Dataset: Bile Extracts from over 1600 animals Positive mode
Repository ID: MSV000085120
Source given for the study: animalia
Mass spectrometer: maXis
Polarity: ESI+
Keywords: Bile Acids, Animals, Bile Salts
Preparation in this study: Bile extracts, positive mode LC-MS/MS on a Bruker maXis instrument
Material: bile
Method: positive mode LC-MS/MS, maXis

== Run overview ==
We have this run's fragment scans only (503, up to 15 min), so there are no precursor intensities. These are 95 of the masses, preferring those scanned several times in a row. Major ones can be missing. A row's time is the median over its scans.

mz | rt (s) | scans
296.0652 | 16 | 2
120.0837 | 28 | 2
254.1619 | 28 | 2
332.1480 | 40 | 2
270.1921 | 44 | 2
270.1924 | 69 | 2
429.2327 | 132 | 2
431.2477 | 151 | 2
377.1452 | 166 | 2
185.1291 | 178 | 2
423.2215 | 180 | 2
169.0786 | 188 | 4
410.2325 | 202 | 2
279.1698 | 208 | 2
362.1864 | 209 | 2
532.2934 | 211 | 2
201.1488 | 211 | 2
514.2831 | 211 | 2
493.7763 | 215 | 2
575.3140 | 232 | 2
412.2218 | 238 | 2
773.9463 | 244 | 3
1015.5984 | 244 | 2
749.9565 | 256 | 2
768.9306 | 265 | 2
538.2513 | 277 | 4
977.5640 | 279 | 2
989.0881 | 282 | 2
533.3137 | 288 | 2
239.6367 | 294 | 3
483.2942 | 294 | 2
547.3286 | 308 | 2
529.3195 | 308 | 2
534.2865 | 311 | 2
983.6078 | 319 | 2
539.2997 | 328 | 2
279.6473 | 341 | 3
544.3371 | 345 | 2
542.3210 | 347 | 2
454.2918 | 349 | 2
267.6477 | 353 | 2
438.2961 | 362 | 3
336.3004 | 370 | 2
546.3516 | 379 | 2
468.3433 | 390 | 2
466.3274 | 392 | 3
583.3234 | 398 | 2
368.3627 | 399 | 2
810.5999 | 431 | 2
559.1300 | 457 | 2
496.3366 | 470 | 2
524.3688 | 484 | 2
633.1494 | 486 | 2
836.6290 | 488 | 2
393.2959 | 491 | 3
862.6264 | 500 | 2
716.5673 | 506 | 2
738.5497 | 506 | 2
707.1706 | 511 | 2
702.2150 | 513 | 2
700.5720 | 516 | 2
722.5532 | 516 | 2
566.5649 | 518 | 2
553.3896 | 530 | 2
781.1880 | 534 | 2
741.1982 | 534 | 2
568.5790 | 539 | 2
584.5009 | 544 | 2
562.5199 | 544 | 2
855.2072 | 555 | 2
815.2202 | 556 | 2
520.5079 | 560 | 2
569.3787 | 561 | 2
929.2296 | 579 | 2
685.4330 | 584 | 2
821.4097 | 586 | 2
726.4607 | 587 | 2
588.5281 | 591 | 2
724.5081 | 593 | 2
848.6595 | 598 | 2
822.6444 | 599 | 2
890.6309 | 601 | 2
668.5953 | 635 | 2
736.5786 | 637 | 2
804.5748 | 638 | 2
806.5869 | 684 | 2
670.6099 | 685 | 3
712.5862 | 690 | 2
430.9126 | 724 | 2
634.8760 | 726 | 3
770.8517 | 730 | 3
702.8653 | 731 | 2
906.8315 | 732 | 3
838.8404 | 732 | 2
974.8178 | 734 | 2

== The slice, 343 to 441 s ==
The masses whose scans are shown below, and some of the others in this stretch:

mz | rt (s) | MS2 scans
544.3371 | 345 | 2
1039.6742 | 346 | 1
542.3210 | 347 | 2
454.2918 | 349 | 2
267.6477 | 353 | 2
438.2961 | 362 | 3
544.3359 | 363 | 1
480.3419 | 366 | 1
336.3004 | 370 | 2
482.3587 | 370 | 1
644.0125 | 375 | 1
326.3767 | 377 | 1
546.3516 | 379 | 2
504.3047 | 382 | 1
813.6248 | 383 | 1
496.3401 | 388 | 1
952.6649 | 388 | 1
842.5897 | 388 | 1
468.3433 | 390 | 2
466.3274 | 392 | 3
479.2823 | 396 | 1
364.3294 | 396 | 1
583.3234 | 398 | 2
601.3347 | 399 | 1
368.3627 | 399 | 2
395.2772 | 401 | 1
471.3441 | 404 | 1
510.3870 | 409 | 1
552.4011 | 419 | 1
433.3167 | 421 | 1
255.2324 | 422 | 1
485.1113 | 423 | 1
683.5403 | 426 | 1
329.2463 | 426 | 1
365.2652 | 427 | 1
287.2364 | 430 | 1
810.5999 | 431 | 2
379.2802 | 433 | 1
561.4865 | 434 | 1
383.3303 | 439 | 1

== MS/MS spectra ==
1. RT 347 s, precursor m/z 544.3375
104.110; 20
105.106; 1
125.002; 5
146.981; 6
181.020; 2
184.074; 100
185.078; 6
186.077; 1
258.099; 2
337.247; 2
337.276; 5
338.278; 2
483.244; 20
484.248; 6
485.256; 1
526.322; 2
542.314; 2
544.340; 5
Probably LPC 20:4, C28H50NO7P, as [M+H]+.
Assigned peaks: 337.276 C21H37O3+ | 544.340 C28H51NO7P+ (precursor)

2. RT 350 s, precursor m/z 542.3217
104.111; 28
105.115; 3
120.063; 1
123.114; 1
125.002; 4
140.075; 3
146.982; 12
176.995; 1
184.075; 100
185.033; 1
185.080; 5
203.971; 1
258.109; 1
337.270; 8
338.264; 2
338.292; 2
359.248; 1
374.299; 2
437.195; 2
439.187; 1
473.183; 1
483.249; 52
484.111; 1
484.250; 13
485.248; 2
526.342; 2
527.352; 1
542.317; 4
Ion formula probably C26H50NNaO7P+.
Assigned peaks: 146.982 C2H5NaO4P+ | 337.270 C19H38NaO3+ | 483.249 C23H41NaO7P+ | 542.317 C26H50NNaO7P+ (precursor)

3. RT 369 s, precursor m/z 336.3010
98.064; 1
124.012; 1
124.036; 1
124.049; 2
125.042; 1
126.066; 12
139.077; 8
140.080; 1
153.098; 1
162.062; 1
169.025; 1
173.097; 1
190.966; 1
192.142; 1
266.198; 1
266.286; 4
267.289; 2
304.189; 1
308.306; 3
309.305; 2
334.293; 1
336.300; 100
Ion formula probably C20H38N3O+. This scan alone may not settle the call.
Assigned peaks: 124.049 C5H6N3O+ | 126.066 C5H8N3O+ | 173.097 C12H13O+ | 266.286 C18H36N+ | 308.306 C19H38N3+

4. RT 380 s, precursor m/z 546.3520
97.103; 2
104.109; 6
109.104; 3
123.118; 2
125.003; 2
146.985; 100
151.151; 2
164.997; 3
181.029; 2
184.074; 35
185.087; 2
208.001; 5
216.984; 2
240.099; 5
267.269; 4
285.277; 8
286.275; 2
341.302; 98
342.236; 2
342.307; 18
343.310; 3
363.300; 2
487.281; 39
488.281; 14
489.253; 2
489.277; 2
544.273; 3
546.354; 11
Probably LPC 18:0, C26H54NO7P, as [M+Na]+.
Assigned peaks: 146.985 C4H4O4P+ | 285.277 C18H37O2+ | 341.302 C21H41O3+ | 487.281 C23H45NaO7P+ | 546.354 C26H54NNaO7P+ (precursor)

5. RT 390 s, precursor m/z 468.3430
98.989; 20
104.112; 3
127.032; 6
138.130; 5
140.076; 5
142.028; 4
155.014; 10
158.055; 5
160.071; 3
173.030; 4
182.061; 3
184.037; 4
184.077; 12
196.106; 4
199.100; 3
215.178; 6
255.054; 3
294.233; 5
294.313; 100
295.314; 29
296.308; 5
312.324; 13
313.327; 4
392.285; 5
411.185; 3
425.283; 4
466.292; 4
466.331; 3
Probably LPE O-18:0, C23H50NO6P, as [M+H]+.
Assigned peaks: 215.178 C16H23+ | 294.313 C20H40N+ | 312.324 C20H42NO+

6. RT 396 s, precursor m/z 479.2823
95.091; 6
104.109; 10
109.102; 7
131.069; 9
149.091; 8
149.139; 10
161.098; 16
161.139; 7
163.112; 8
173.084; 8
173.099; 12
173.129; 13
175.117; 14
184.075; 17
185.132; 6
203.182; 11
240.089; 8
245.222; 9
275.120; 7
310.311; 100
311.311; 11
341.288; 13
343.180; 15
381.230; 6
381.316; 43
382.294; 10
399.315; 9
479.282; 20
By mass alone: 161.139 C6H17N4O+, 149.139 C5H17N4O+, 149.091 C5H13N2O3+, 109.102 C8H13+.

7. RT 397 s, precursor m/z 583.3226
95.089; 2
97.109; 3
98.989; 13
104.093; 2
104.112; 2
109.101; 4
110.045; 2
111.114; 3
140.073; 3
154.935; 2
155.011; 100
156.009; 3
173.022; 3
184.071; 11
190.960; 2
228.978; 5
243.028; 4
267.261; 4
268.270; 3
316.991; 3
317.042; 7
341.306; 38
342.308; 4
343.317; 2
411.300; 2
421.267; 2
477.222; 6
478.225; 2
Probably LPI 18:0, C27H53O12P, as [M+H-H2O]+.
Assigned peaks: 109.101 C8H13+ | 341.306 C21H41O3+

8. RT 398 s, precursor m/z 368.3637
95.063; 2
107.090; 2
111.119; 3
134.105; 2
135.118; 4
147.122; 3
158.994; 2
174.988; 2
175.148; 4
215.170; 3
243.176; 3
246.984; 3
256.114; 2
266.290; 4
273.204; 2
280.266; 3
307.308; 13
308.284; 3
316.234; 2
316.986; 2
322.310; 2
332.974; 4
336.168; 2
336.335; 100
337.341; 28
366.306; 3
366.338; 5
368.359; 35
Candidate ion formulas, none certain: C22H46N3O+ 0.11.

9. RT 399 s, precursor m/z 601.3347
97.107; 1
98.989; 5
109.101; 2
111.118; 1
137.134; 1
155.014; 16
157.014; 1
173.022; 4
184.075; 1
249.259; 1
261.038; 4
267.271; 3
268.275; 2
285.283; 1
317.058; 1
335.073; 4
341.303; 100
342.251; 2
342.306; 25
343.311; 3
Probably LPI 18:0, C27H53O12P, as [M+H]+.
Assigned peaks: 341.303 C21H41O3+

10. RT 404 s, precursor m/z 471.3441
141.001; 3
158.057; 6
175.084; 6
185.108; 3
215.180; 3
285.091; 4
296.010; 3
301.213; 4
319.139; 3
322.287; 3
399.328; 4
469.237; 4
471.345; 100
Ion formula probably C30H47O4+. This scan alone may not settle the call.

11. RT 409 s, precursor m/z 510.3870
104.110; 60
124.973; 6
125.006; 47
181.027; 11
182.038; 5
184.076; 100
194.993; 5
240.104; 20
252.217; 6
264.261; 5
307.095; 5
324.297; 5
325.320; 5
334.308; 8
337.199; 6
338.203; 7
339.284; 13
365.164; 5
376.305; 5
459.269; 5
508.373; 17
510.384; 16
The ion is C26H57NO6P+.

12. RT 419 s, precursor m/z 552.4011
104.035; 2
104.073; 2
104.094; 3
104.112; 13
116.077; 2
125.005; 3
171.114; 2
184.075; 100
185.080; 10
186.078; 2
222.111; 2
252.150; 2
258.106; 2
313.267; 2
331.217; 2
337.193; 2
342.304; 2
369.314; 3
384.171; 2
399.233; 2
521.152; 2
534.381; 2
Probably LPC 20:0 or its isomer PC O-20:0, C28H58NO7P, as [M+H]+. This scan alone may not settle the call.

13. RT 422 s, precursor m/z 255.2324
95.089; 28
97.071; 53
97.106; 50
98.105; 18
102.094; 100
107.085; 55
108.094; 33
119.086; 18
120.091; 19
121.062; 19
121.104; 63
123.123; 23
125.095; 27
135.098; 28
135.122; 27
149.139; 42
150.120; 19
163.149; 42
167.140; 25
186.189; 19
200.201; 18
The ion is C16H31O2+. This scan alone may not settle the call. Much of the strong signal is not assigned to this ion.

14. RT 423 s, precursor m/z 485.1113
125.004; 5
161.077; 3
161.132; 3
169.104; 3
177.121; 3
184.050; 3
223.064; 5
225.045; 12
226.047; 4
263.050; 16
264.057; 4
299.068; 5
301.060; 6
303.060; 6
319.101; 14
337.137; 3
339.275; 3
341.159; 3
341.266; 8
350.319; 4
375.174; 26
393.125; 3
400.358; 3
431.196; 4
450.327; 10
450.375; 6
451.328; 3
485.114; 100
The ion is C23H21F3N2NaO3S+. Another ion of the same compound would help confirm this.
Assigned peaks: 177.121 C8H15F2N2+ | 485.114 C23H21F3N2NaO3S+ (precursor)

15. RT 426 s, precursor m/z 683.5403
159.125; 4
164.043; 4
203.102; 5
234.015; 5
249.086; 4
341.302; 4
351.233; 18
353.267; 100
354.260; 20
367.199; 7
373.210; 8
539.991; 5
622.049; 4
The ion is C38H76NaO8+. This scan alone may not settle the call.

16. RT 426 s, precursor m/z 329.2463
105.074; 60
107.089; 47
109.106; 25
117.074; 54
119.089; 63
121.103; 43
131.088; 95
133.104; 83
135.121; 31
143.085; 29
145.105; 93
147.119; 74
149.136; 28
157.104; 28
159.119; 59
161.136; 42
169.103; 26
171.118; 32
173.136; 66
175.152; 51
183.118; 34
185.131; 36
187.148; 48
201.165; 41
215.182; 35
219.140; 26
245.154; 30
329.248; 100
The ion is C22H33O2+. This scan alone may not settle the call. Much of the strong signal is not assigned to this ion.

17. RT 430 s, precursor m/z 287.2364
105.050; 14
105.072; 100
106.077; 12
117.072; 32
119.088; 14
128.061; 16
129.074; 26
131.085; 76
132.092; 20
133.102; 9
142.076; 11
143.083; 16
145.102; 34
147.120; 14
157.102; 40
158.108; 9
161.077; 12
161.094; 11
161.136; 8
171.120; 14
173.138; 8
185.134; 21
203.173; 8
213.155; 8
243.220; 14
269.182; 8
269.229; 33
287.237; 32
The ion is C20H31O+. Another ion of the same compound would help confirm this.

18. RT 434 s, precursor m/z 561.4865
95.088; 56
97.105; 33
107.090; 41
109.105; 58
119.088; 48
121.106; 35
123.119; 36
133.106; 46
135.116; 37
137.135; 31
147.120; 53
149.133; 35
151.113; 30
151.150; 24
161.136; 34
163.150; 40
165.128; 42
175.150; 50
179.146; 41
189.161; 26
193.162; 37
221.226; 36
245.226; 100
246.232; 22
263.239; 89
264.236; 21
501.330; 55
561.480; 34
The ion is C36H65O4+. This scan alone may not settle the call. Much of the strong signal is not assigned to this ion.

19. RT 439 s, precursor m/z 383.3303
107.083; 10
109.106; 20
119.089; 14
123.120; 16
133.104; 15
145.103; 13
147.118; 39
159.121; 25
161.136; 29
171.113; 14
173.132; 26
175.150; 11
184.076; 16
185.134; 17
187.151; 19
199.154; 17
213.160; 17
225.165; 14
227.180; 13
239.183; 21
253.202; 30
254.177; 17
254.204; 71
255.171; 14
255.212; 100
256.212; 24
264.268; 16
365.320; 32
Losses from the precursor: H2O to 365.320. Candidate ion formulas, none certain: C27H43O+ 0.76; C22H43N2O3+ 0.22. If C27H43O+: assigned ions: 365.320 C27H41+, 255.212 C19H27+, 227.180 C17H23+, 225.165 C17H21+, 185.134 C14H17+, 175.150 C13H19+, 173.132 C13H17+, 147.118 C11H15+.

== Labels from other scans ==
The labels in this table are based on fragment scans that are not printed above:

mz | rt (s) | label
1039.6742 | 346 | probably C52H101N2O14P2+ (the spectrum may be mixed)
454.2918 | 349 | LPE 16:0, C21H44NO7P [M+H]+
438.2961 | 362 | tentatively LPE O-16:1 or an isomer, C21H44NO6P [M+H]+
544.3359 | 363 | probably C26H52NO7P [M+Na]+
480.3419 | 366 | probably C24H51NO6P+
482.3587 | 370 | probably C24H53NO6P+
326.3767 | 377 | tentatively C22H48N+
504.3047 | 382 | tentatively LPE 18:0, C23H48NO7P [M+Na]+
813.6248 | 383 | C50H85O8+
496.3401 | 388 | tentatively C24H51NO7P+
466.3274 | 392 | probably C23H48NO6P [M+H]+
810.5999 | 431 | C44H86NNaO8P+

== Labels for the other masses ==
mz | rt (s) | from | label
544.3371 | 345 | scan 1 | likely LPC 20:4, C28H50NO7P [M+H]+
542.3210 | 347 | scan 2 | tentatively C26H50NNaO7P+
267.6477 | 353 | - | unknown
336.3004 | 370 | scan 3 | tentatively C20H38N3O+
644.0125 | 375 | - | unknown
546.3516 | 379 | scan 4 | likely LPC 18:0, C26H54NO7P [M+Na]+
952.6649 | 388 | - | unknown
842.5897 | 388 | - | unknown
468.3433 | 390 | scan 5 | likely LPE O-18:0, C23H50NO6P [M+H]+
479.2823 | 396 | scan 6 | unknown
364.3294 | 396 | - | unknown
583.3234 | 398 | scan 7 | likely LPI 18:0, C27H53O12P [M+H-H2O]+
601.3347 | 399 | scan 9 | likely LPI 18:0, C27H53O12P [M+H]+
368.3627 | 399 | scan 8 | unknown
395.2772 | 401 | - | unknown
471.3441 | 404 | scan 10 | tentatively C30H47O4+
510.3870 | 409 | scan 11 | probably C26H57NO6P+
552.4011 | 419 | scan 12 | likely LPC 20:0 or its isomer PC O-20:0, C28H58NO7P [M+H]+, often an added standard
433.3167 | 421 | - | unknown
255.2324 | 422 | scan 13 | probably C16H31O2+ (the spectrum may be mixed)
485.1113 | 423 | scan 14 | probably C23H21F3N2NaO3S+
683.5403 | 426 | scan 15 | probably C38H76NaO8+
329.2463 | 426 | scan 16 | probably C22H33O2+ (the spectrum may be mixed)
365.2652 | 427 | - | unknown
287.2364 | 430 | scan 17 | probably C20H31O+
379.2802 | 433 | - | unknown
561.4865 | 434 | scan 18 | probably C36H65O4+ (the spectrum may be mixed)
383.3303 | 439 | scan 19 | unknown